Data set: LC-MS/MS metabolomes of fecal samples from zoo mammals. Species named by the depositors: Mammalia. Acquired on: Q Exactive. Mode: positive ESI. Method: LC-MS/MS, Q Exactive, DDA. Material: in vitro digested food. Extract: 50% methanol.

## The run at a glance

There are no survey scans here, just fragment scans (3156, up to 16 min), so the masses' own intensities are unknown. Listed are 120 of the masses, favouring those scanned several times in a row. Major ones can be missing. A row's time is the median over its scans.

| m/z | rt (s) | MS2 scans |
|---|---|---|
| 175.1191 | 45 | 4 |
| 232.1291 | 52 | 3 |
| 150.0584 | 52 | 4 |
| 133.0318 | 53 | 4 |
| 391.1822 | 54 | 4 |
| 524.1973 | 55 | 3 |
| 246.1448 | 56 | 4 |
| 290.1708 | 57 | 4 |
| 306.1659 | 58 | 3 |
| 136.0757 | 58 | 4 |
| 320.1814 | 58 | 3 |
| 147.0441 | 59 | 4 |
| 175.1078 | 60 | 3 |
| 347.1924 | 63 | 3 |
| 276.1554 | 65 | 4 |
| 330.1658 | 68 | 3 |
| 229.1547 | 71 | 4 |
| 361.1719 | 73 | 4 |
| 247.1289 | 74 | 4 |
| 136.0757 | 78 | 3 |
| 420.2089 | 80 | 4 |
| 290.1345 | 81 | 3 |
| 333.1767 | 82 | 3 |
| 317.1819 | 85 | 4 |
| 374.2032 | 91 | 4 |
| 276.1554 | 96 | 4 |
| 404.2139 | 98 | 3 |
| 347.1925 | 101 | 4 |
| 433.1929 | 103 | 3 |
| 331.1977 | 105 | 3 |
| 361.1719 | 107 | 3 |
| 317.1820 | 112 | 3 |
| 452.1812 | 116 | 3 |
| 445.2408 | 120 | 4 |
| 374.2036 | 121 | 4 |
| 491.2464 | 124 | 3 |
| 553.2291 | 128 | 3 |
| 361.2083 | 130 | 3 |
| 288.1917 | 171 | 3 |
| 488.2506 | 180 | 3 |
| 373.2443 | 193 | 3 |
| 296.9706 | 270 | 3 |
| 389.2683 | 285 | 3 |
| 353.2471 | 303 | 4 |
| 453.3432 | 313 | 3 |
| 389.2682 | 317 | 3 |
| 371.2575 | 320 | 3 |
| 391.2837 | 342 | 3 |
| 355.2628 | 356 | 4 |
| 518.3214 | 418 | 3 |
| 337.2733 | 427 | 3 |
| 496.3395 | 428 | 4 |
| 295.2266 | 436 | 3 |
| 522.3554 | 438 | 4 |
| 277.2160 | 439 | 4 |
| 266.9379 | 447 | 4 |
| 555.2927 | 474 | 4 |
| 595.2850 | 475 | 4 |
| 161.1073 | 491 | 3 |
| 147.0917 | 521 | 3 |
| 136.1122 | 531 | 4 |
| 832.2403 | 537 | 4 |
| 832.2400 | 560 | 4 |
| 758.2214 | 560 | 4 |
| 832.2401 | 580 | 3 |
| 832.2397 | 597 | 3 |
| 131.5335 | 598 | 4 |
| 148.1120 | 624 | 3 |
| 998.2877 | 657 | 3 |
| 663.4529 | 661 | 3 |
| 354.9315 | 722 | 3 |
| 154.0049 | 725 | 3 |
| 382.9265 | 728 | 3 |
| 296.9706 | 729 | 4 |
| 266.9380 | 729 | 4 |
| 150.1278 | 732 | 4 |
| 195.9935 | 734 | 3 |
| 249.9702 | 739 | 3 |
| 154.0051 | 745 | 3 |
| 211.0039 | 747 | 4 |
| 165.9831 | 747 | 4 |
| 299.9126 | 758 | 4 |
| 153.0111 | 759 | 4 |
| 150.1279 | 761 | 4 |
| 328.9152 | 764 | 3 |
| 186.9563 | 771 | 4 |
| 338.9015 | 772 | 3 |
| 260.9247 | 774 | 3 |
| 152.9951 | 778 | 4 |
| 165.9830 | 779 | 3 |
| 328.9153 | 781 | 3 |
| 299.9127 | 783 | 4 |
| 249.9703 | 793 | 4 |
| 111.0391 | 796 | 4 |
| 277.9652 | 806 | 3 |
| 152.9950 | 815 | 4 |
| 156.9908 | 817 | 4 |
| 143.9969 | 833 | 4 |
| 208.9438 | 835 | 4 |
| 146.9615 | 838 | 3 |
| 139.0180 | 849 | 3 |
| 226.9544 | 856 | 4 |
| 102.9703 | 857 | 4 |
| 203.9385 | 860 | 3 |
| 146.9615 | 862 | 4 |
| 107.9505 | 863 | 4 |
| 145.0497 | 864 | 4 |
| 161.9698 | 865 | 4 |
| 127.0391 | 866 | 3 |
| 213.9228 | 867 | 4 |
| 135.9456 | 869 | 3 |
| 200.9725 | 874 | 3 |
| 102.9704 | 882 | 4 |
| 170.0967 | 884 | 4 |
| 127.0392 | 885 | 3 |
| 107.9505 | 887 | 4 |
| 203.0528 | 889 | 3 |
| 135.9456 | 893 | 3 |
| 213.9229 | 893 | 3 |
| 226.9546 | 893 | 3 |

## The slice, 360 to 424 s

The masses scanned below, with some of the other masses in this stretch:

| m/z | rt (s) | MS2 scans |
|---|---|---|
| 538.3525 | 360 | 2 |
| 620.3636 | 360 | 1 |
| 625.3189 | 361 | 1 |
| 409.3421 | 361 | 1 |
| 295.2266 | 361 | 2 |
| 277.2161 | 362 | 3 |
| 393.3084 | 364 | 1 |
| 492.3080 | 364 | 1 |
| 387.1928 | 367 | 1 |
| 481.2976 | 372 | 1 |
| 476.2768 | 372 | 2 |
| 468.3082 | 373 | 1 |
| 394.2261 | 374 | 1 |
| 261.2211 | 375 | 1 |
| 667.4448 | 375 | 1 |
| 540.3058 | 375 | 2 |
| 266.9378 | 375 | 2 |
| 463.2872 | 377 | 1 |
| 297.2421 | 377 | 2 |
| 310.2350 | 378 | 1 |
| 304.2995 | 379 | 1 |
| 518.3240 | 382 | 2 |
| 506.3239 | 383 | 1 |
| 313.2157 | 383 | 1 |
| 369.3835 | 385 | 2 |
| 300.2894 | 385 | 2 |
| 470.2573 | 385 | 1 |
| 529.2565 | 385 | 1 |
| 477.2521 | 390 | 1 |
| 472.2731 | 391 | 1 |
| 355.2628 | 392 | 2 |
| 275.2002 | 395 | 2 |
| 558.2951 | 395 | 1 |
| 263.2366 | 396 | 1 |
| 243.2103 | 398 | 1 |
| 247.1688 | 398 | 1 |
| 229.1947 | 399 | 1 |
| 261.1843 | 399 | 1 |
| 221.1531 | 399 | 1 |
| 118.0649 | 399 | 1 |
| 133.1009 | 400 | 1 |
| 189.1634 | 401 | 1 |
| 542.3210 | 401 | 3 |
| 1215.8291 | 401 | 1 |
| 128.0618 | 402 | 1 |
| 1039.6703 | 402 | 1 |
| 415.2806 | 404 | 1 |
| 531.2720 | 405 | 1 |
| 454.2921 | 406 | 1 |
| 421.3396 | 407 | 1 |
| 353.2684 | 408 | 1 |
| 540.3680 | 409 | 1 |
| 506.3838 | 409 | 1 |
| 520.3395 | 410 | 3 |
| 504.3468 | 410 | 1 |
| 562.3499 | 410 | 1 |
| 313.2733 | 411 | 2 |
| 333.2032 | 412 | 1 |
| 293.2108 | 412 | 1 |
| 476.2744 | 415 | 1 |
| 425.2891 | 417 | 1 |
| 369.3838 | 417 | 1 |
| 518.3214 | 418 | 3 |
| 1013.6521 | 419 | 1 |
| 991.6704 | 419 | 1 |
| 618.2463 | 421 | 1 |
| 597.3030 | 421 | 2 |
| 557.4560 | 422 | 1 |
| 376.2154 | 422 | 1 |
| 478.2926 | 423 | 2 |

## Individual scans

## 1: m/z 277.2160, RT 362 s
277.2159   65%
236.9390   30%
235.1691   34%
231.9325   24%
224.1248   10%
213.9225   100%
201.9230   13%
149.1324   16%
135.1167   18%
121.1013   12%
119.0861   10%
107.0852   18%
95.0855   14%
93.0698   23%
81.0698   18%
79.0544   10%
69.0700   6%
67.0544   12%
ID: The ion is C18H29O2+. Confidence 1.00.
Assigned peaks: 277.2159 precursor; 235.1691 C15H23O2+ (loss of C3H6); 149.1324 C11H17+; 135.1167 C10H15+; 121.1013 C9H13+; 119.0861 C9H11+; 107.0852 C8H11+; 95.0855 C7H11+; 93.0698 C7H9+; 81.0698 C6H9+; 79.0544 C6H7+; 69.0700 C5H9+; 67.0544 C5H7+

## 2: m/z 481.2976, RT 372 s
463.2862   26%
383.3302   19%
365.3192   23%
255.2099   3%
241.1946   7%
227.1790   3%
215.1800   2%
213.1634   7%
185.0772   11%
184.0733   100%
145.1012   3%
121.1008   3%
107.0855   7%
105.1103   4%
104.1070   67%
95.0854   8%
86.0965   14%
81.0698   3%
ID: Neutral losses: H2O to 463.2862. Fragments with one fitting formula: 107.0855 C8H11+, 104.1070 C5H14NO+, 95.0854 C7H11+, 86.0965 C5H12N+. Possible markers: 104.1070 (choline). No confident formula. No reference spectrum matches.

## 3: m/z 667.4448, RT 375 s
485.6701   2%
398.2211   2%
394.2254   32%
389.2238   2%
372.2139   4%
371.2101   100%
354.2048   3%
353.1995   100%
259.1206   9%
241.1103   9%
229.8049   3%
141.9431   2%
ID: Tentative formulas, best first: C36H64N2O7P+, score 0.09. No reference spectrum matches.

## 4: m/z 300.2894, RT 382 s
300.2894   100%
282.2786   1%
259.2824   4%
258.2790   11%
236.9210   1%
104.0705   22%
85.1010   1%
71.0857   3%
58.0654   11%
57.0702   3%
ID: The ion is C18H38NO2+. Confidence 1.00.
Assigned peaks: 300.2894 precursor; 258.2790 C16H36NO+ (loss of C2H2O); 104.0705 C4H10NO2+; 85.1010 C6H13+; 71.0857 C5H11+; 58.0654 C3H8N+; 57.0702 C4H9+

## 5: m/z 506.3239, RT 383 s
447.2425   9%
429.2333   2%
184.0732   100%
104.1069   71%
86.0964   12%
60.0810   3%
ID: lysophosphatidylcholine; LPC 17:2; C25H48NO7P; [M+H]+.
Assigned peaks: 184.0732 C5H15NO4P+; 104.1069 C5H14NO+; 86.0964 C5H12N+

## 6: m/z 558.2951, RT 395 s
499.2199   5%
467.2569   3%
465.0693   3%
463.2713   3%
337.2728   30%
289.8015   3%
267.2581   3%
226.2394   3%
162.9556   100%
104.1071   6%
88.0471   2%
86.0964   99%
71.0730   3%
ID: Ion C26H50KNO7P+, likely [M+K]+ of C26H50NO7P; structure open. Confidence 0.72.
Assigned peaks: 337.2728 C21H37O3+; 162.9556 C2H5KO4P+; 104.1071 C5H14NO+; 86.0964 C5H12N+

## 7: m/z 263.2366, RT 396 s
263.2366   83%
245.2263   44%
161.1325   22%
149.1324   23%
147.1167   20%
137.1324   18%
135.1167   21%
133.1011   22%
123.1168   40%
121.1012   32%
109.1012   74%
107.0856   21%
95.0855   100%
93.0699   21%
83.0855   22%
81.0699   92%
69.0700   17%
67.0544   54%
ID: The ion is C18H31O+. Confidence 1.00. Likely class: Fatty Acyls.
Assigned peaks: 263.2366 precursor; 245.2263 C18H29+ (loss of H2O); 161.1325 C12H17+; 149.1324 C11H17+; 147.1167 C11H15+; 137.1324 C10H17+; 135.1167 C10H15+; 133.1011 C10H13+; 123.1168 C9H15+; 121.1012 C9H13+; 109.1012 C8H13+; 107.0856 C8H11+; 95.0855 C7H11+; 93.0699 C7H9+; 83.0855 C6H11+; 81.0699 C6H9+; 69.0700 C5H9+; 67.0544 C5H7+

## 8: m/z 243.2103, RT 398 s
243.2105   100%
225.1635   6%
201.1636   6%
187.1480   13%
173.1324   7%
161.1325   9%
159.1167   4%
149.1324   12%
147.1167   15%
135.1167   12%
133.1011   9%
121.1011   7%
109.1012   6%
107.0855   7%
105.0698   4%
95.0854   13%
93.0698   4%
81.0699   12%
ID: The ion is C18H27+. Confidence 1.00.
Assigned peaks: 243.2105 precursor; 201.1636 C15H21+ (loss of C3H6); 187.1480 C14H19+ (loss of C4H8); 173.1324 C13H17+ (loss of C5H10); 161.1325 C12H17+ (loss of C6H10); 159.1167 C12H15+ (loss of C6H12); 149.1324 C11H17+ (loss of C7H10); 147.1167 C11H15+ (loss of C7H12); 135.1167 C10H15+; 133.1011 C10H13+; 121.1011 C9H13+; 109.1012 C8H13+; 107.0855 C8H11+; 105.0698 C8H9+; 95.0854 C7H11+; 93.0698 C7H9+; 81.0699 C6H9+

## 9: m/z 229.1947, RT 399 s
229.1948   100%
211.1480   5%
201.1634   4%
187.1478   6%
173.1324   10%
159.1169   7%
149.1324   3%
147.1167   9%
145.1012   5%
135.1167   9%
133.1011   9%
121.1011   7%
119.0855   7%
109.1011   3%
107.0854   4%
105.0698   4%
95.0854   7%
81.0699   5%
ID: The ion is C17H25+. Confidence 0.99.
Assigned peaks: 229.1948 precursor; 201.1634 C15H21+ (loss of C2H4); 187.1478 C14H19+ (loss of C3H6); 173.1324 C13H17+ (loss of C4H8); 159.1169 C12H15+ (loss of C5H10); 149.1324 C11H17+ (loss of C6H8); 147.1167 C11H15+ (loss of C6H10); 145.1012 C11H13+ (loss of C6H12); 135.1167 C10H15+ (loss of C7H10); 133.1011 C10H13+ (loss of C7H12); 121.1011 C9H13+; 119.0855 C9H11+; 109.1011 C8H13+; 107.0854 C8H11+; 105.0698 C8H9+; 95.0854 C7H11+; 81.0699 C6H9+

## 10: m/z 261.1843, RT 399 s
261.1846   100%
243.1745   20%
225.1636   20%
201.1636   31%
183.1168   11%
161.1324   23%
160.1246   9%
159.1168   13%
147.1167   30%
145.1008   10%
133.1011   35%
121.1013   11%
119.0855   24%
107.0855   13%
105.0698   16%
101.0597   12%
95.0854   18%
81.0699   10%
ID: The ion is C17H25O2+. Confidence 1.00.
Assigned peaks: 261.1846 precursor; 243.1745 C17H23O+ (loss of H2O); 225.1636 C17H21+ (loss of 2 H2O); 201.1636 C15H21+ (loss of C2H4O2); 183.1168 C14H15+; 161.1324 C12H17+; 160.1246 C12H16+•; 159.1168 C12H15+; 147.1167 C11H15+; 145.1008 C11H13+; 133.1011 C10H13+; 121.1013 C9H13+; 119.0855 C9H11+; 107.0855 C8H11+; 105.0698 C8H9+; 101.0597 C5H9O2+; 95.0854 C7H11+; 81.0699 C6H9+

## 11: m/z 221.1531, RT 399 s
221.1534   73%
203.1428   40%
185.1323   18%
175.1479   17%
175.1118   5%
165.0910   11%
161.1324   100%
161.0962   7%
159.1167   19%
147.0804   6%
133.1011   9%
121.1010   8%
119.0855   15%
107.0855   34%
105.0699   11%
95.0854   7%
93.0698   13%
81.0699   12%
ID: The ion is C14H21O2+. Confidence 1.00.
Assigned peaks: 221.1534 precursor; 203.1428 C14H19O+ (loss of H2O); 185.1323 C14H17+ (loss of 2 H2O); 175.1479 C13H19+ (loss of CH2O2); 175.1118 C12H15O+ (loss of C2H6O); 165.0910 C10H13O2+ (loss of C4H8); 161.1324 C12H17+ (loss of C2H4O2); 161.0962 C11H13O+ (loss of C3H8O); 159.1167 C12H15+ (loss of C2H6O2); 147.0804 C10H11O+ (loss of C4H10O); 133.1011 C10H13+ (loss of C4H8O2); 121.1010 C9H13+; 119.0855 C9H11+; 107.0855 C8H11+; 105.0699 C8H9+; 95.0854 C7H11+; 93.0698 C7H9+; 81.0699 C6H9+

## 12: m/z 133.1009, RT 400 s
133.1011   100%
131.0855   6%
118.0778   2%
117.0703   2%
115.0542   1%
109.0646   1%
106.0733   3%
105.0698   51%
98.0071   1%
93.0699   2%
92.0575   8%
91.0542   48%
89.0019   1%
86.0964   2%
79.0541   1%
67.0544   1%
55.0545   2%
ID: The ion is C10H13+. Confidence 1.00.
Assigned peaks: 133.1011 precursor; 117.0703 C9H9+ (loss of CH4); 105.0698 C8H9+ (loss of C2H4); 91.0542 C7H7+ (loss of C3H6)

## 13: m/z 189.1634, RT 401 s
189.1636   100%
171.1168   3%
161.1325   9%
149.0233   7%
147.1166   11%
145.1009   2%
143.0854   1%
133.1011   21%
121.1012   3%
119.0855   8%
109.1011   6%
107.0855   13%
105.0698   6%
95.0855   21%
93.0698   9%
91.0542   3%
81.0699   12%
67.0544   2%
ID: The ion is C14H21+. Confidence 1.00.
Assigned peaks: 189.1636 precursor; 161.1325 C12H17+ (loss of C2H4); 147.1166 C11H15+ (loss of C3H6); 145.1009 C11H13+ (loss of C3H8); 133.1011 C10H13+ (loss of C4H8); 121.1012 C9H13+ (loss of C5H8); 119.0855 C9H11+ (loss of C5H10); 109.1011 C8H13+ (loss of C6H8); 107.0855 C8H11+ (loss of C6H10); 105.0698 C8H9+ (loss of C6H12); 95.0855 C7H11+ (loss of C7H10); 93.0698 C7H9+ (loss of C7H12); 91.0542 C7H7+ (loss of C7H14); 81.0699 C6H9+; 67.0544 C5H7+

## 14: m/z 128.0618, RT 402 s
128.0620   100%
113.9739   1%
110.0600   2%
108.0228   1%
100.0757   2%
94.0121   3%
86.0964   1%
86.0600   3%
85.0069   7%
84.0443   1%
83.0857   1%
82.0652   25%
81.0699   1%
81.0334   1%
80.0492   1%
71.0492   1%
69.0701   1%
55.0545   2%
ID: No confident formula. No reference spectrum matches.

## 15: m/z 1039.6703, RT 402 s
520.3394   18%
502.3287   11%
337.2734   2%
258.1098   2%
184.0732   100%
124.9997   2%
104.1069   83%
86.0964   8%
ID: Tentative composition C52H101N2O14P2+. Confidence 0.84. Likely class: Glycerophospholipids.
Assigned peaks: 502.3287 C26H49NO6P+; 184.0732 C5H15NO4P+; 104.1069 C5H14NO+; 86.0964 C5H12N+

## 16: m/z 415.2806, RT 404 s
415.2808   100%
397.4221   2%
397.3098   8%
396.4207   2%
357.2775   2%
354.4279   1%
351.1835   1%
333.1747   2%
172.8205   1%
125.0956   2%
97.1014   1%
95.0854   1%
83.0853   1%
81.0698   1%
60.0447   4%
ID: Tentative composition C24H40NaO4+. A better scan would help confirm this.

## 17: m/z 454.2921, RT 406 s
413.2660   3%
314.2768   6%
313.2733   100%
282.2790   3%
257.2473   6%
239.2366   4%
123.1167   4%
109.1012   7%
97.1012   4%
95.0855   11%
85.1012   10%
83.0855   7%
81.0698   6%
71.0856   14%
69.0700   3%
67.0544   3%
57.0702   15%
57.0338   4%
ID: LPE 16:0, C21H44NO7P, [M+H]+; lysophosphatidylethanolamine by its class-specific fragments.
Assigned peaks: 313.2733 C19H37O3+; 257.2473 C16H33O2+; 109.1012 C8H13+; 97.1012 C7H13+; 95.0855 C7H11+; 85.1012 C6H13+; 83.0855 C6H11+; 81.0698 C6H9+; 71.0856 C5H11+; 57.0702 C4H9+; 57.0338 C3H5O+

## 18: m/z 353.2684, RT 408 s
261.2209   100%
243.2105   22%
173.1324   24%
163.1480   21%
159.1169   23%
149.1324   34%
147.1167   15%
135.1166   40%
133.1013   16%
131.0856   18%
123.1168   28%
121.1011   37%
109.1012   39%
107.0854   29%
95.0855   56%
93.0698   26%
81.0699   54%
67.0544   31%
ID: [M+H]+ of MG 18:3, C21H36O4. Confidence 0.93.
Assigned peaks: 261.2209 C18H29O+ (loss of C3H8O3); 243.2105 C18H27+; 173.1324 C13H17+; 163.1480 C12H19+; 159.1169 C12H15+; 149.1324 C11H17+; 147.1167 C11H15+; 135.1166 C10H15+; 133.1013 C10H13+; 131.0856 C10H11+; 123.1168 C9H15+; 121.1011 C9H13+; 109.1012 C8H13+; 107.0854 C8H11+; 95.0855 C7H11+; 93.0698 C7H9+; 81.0699 C6H9+; 67.0544 C5H7+

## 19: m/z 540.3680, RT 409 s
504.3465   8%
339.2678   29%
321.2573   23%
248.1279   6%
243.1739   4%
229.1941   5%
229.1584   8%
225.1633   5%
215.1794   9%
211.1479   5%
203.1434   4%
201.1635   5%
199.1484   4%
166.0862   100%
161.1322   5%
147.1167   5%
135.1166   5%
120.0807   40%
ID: Neutral formula C33H49NO5 ([M+H]+); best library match Phe-DCA, SMILES CC(CCC(=O)NC(Cc1ccccc1)C(=O)O)C1CCC2C3CCC4CC(O)CCC4(C)C3CC(O)C12C. Could also be Phe-HDCA (CC(CCC(=O)NC(Cc1ccccc1)C(=O)O)C1CCC2C3CC(O)C4CC(O)CCC4(C)C3CCC12C).
Assigned peaks: 504.3465 C33H46NO3+ (loss of 2 H2O); 339.2678 C24H35O+; 321.2573 C24H33+; 248.1279 C14H18NO3+; 243.1739 C17H23O+; 229.1941 C17H25+; 229.1584 C16H21O+; 225.1633 C17H21+; 215.1794 C16H23+; 211.1479 C16H19+; 203.1434 C14H19O+; 201.1635 C15H21+; 199.1484 C15H19+; 166.0862 C9H12NO2+; 161.1322 C12H17+; 147.1167 C11H15+; 135.1166 C10H15+; 120.0807 C8H10N+

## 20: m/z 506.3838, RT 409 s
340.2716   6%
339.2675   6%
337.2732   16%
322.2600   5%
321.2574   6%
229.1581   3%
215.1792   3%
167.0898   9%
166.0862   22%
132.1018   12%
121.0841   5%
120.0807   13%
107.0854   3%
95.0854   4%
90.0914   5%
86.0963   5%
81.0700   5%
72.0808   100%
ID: Ion C30H52NO5+, likely [M+H]+ of C30H51NO5; structure open. Confidence 0.95. Likely class: Steroids and steroid derivatives.
Assigned peaks: 337.2732 C21H37O3+; 166.0862 C9H12NO2+; 132.1018 C6H14NO2+; 120.0807 C8H10N+; 90.0914 C4H12NO+; 86.0963 C5H12N+; 81.0700 C6H9+; 72.0808 C4H10N+

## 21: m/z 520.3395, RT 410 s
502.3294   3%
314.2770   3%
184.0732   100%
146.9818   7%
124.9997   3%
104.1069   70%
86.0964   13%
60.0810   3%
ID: Tentatively the lipid LPC 18:2 (C26H50NO7P, [M+H]+). Confidence 0.60.
Assigned peaks: 184.0732 C5H15NO4P+; 104.1069 C5H14NO+; 86.0964 C5H12N+

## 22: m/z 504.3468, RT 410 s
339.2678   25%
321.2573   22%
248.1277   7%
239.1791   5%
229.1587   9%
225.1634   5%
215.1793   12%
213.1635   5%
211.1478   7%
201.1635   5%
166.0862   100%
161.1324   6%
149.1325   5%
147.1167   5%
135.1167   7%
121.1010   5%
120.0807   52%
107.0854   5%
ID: Elutes with scan 19, and together they fit one molecule, C33H49NO5, as [M+H]+ there and [M+H-2H2O]+ here. [M+H-2H2O]+ of Phe-DCA (C33H49NO5); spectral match. CC(CCC(=O)NC(Cc1ccccc1)C(=O)O)C1CCC2C3CCC4CC(O)CCC4(C)C3CC(O)C12C Ambiguous: Phenylalanine conjugated chenodeoxycholic acid (CC(CCC(=O)NC(Cc1ccccc1)C(=O)O)C1CCC2C3C(O)CC4CC(O)CCC4(C)C3CCC12C) fits too.
Assigned peaks: 339.2678 C24H35O+; 321.2573 C24H33+; 248.1277 C14H18NO3+; 239.1791 C18H23+; 229.1587 C16H21O+; 225.1634 C17H21+; 215.1793 C16H23+; 213.1635 C16H21+; 211.1478 C16H19+; 201.1635 C15H21+; 166.0862 C9H12NO2+; 161.1324 C12H17+; 149.1325 C11H17+; 147.1167 C11H15+; 135.1167 C10H15+; 121.1010 C9H13+; 120.0807 C8H10N+; 107.0854 C8H11+

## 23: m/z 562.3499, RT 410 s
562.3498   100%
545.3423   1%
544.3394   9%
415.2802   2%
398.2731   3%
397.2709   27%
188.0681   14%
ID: Comes out with scan 19, and the two masses fit one molecule, C33H49NO5, as [M+H]+ there and [M+Na]+ here. Phe-DCA, CC(CCC(=O)NC(Cc1ccccc1)C(=O)O)C1CCC2C3CCC4CC(O)CCC4(C)C3CC(O)C12C or a close isomer (C33H49NO5, [M+Na]+). Confidence 0.97. Likely class: Steroids and steroid derivatives.
Assigned peaks: 562.3498 precursor; 544.3394 C33H47NNaO4+ (loss of H2O); 397.2709 C24H38NaO3+; 188.0681 C9H11NNaO2+
Structure candidates for C33H49NO5 [M+Na]+, most likely first: Phe-DCA, CC(CCC(=O)NC(Cc1ccccc1)C(=O)O)C1CCC2C3CCC4CC(O)CCC4(C)C3CC(O)C12C (0.48); Phenylalanine conjugated chenodeoxycholic acid, CC(CCC(=O)NC(Cc1ccccc1)C(=O)O)C1CCC2C3C(O)CC4CC(O)CCC4(C)C3CCC12C (0.06); CC(CCC(=O)NC(Cc1ccccc1)C(=O)O)C1CCC2C3C(O)CC4CCCCC4(C)C3CC(O)C12C (in silico) (0.04); something else (0.42)

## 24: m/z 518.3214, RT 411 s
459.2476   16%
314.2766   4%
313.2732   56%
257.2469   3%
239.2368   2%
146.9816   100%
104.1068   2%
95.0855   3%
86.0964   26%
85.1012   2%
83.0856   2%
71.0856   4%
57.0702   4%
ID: Probably LPC 16:0, C24H50NO7P, as [M+Na]+. Confidence 0.71.
Assigned peaks: 459.2476 C21H41NaO7P+ (loss of C3H9N); 313.2732 C19H37O3+; 146.9816 C2H5NaO4P+; 86.0964 C5H12N+

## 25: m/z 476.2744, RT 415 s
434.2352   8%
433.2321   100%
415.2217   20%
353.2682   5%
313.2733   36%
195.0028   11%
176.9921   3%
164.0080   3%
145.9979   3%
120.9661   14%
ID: LPE 16:0, C21H44NO7P, [M+Na]+ (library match). Belongs to lysophosphatidylethanolamine.
Assigned peaks: 433.2321 C19H39NaO7P+ (loss of C2H5N); 415.2217 C19H37NaO6P+ (loss of C2H7NO); 313.2733 C19H37O3+; 195.0028 C3H9NaO6P+; 176.9921 C3H7NaO5P+; 164.0080 C2H8NNaO4P+; 145.9979 C2H6NNaO3P+

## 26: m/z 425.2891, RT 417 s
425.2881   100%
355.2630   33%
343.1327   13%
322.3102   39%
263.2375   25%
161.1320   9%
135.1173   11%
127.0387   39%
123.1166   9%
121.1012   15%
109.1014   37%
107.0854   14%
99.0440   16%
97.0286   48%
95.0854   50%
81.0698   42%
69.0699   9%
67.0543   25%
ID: The ion is C24H41O6+. Confidence 1.00.
Assigned peaks: 425.2881 precursor; 263.2375 C18H31O+; 161.1320 C12H17+; 135.1173 C10H15+; 127.0387 C6H7O3+; 123.1166 C9H15+; 121.1012 C9H13+; 109.1014 C8H13+; 107.0854 C8H11+; 99.0440 C5H7O2+; 97.0286 C5H5O2+; 95.0854 C7H11+; 81.0698 C6H9+; 69.0699 C5H9+; 67.0543 C5H7+

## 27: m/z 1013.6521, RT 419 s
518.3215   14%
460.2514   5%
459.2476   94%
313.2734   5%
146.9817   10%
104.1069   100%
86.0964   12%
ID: Appears at about the same time as scan 24, and together they fit one molecule, C24H50NO7P, as [M+Na]+ there and [2M+Na]+ here. So this ion is probably C48H100N2NaO14P2+.
Assigned peaks: 518.3215 C24H50NNaO7P+; 146.9817 C2H5NaO4P+; 104.1069 C5H14NO+; 86.0964 C5H12N+

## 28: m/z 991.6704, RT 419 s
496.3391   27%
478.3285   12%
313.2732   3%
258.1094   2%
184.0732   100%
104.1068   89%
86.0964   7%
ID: Elutes with scan 24, and the two masses fit one molecule, C24H50NO7P, as [M+Na]+ there and [2M+H]+ here. That would make the ion C48H101N2O14P2+.
Assigned peaks: 496.3391 C24H51NO7P+; 478.3285 C24H49NO6P+; 184.0732 C5H15NO4P+; 104.1068 C5H14NO+; 86.0964 C5H12N+

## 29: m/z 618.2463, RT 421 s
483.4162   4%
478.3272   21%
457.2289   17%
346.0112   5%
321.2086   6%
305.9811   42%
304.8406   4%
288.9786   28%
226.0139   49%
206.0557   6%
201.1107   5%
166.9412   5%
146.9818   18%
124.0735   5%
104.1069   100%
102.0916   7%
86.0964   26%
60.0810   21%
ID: Fragments with one fitting formula: 104.1069 C5H14NO+, 102.0916 C5H12NO+, 86.0964 C5H12N+, 60.0810 C3H10N+. Possible markers: 104.1069 (choline), 86.0964 (leucine or isoleucine immonium). No confident formula. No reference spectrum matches.

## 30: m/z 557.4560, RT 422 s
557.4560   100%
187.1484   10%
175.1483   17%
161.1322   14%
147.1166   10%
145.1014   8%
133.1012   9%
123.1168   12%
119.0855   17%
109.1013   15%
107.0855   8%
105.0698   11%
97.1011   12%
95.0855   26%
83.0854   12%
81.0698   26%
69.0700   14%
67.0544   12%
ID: The ion is C36H61O4+. Confidence 1.00. Likely class: Fatty Acyls.
Assigned peaks: 557.4560 precursor; 187.1484 C14H19+; 175.1483 C13H19+; 161.1322 C12H17+; 147.1166 C11H15+; 145.1014 C11H13+; 133.1012 C10H13+; 123.1168 C9H15+; 119.0855 C9H11+; 109.1013 C8H13+; 107.0855 C8H11+; 105.0698 C8H9+; 97.1011 C7H13+; 95.0855 C7H11+; 83.0854 C6H11+; 81.0698 C6H9+; 69.0700 C5H9+; 67.0544 C5H7+

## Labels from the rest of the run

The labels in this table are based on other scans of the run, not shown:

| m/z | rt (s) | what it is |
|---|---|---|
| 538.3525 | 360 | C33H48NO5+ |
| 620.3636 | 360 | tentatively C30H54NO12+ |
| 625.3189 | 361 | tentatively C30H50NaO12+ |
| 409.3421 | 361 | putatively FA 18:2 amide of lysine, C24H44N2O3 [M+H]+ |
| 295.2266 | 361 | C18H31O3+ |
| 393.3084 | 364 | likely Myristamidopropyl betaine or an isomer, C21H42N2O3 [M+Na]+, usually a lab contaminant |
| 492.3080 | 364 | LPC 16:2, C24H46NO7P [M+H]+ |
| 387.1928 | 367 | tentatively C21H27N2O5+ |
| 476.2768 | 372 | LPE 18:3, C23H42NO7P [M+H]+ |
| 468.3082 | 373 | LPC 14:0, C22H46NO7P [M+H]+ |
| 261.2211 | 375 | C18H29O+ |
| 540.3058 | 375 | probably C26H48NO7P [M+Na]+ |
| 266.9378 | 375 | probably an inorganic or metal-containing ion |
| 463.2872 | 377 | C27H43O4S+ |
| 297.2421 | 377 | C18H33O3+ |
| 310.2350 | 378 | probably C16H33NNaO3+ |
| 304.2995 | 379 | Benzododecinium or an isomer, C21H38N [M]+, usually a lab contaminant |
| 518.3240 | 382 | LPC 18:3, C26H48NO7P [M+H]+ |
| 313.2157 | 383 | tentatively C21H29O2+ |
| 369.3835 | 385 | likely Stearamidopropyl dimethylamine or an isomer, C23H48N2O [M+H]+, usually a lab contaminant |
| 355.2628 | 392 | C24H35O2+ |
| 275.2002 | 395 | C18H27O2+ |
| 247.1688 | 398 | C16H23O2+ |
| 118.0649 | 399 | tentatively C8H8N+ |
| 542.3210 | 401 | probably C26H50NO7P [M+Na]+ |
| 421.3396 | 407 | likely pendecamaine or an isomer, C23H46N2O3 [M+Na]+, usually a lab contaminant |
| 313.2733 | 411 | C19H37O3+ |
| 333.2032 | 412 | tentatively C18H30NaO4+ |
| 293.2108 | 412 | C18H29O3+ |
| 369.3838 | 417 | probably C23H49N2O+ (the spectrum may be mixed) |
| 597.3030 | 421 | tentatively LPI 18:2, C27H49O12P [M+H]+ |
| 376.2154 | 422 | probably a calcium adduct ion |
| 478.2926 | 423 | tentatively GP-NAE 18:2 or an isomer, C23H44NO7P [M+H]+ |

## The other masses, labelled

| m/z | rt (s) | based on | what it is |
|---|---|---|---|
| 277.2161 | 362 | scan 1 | C18H29O2+ |
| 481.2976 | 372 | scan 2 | unlabelled |
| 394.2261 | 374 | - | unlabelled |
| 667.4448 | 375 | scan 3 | unlabelled |
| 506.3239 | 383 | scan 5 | LPC 17:2, C25H48NO7P [M+H]+ |
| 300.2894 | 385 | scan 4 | C18H38NO2+ |
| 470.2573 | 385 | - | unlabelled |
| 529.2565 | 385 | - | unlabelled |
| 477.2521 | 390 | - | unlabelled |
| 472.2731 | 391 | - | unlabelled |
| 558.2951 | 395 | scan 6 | probably C26H50NO7P [M+K]+ |
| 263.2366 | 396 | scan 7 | C18H31O+ |
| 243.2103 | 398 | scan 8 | C18H27+ |
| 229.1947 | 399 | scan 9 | C17H25+ |
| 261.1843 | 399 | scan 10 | C17H25O2+ |
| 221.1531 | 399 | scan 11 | C14H21O2+ |
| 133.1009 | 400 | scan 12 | C10H13+ |
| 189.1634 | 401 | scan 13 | C14H21+ |
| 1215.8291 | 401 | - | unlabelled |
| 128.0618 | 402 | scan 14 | unlabelled |
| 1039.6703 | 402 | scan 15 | tentatively C52H101N2O14P2+ |
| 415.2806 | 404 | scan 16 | tentatively C24H40NaO4+ |
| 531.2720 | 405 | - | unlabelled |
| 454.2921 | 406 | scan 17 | LPE 16:0, C21H44NO7P [M+H]+ |
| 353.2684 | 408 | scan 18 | MG 18:3, C21H36O4 [M+H]+ |
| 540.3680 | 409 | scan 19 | putatively Phe-DCA or an isomer, C33H49NO5 [M+H]+ |
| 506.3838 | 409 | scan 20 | probably C30H51NO5 [M+H]+ |
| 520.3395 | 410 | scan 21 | tentatively LPC 18:2, C26H50NO7P [M+H]+ |
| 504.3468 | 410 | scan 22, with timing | probably [M+H-2H2O]+ of the molecule that gives 540.3680 (putatively Phe-DCA or an isomer) |
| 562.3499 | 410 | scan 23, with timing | probably [M+Na]+ of the molecule that gives 540.3680 (putatively Phe-DCA or an isomer) |
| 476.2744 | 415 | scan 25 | putatively LPE 16:0, C21H44NO7P [M+Na]+ |
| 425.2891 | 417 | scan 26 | C24H41O6+ |
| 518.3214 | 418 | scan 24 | likely LPC 16:0, C24H50NO7P [M+Na]+ |
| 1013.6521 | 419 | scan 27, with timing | probably [2M+Na]+ of the molecule that gives 518.3214 (likely LPC 16:0) |
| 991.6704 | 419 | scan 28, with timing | probably [2M+H]+ of the molecule that gives 518.3214 (likely LPC 16:0) |
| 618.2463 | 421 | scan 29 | unlabelled |
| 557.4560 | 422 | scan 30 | C36H61O4+ |

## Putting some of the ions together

- At 409 s, 3 masses probably come from one molecule, putatively Phe-DCA or an isomer (C33H49NO5): 540.3680 [M+H]+, 562.3499 [M+Na]+ and 504.3468 [M+H-2H2O]+.
- At 418 s, 3 masses probably come from one molecule, likely LPC 16:0 (C24H50NO7P): 518.3214 [M+Na]+, 991.6704 [2M+H]+ and 1013.6521 [2M+Na]+.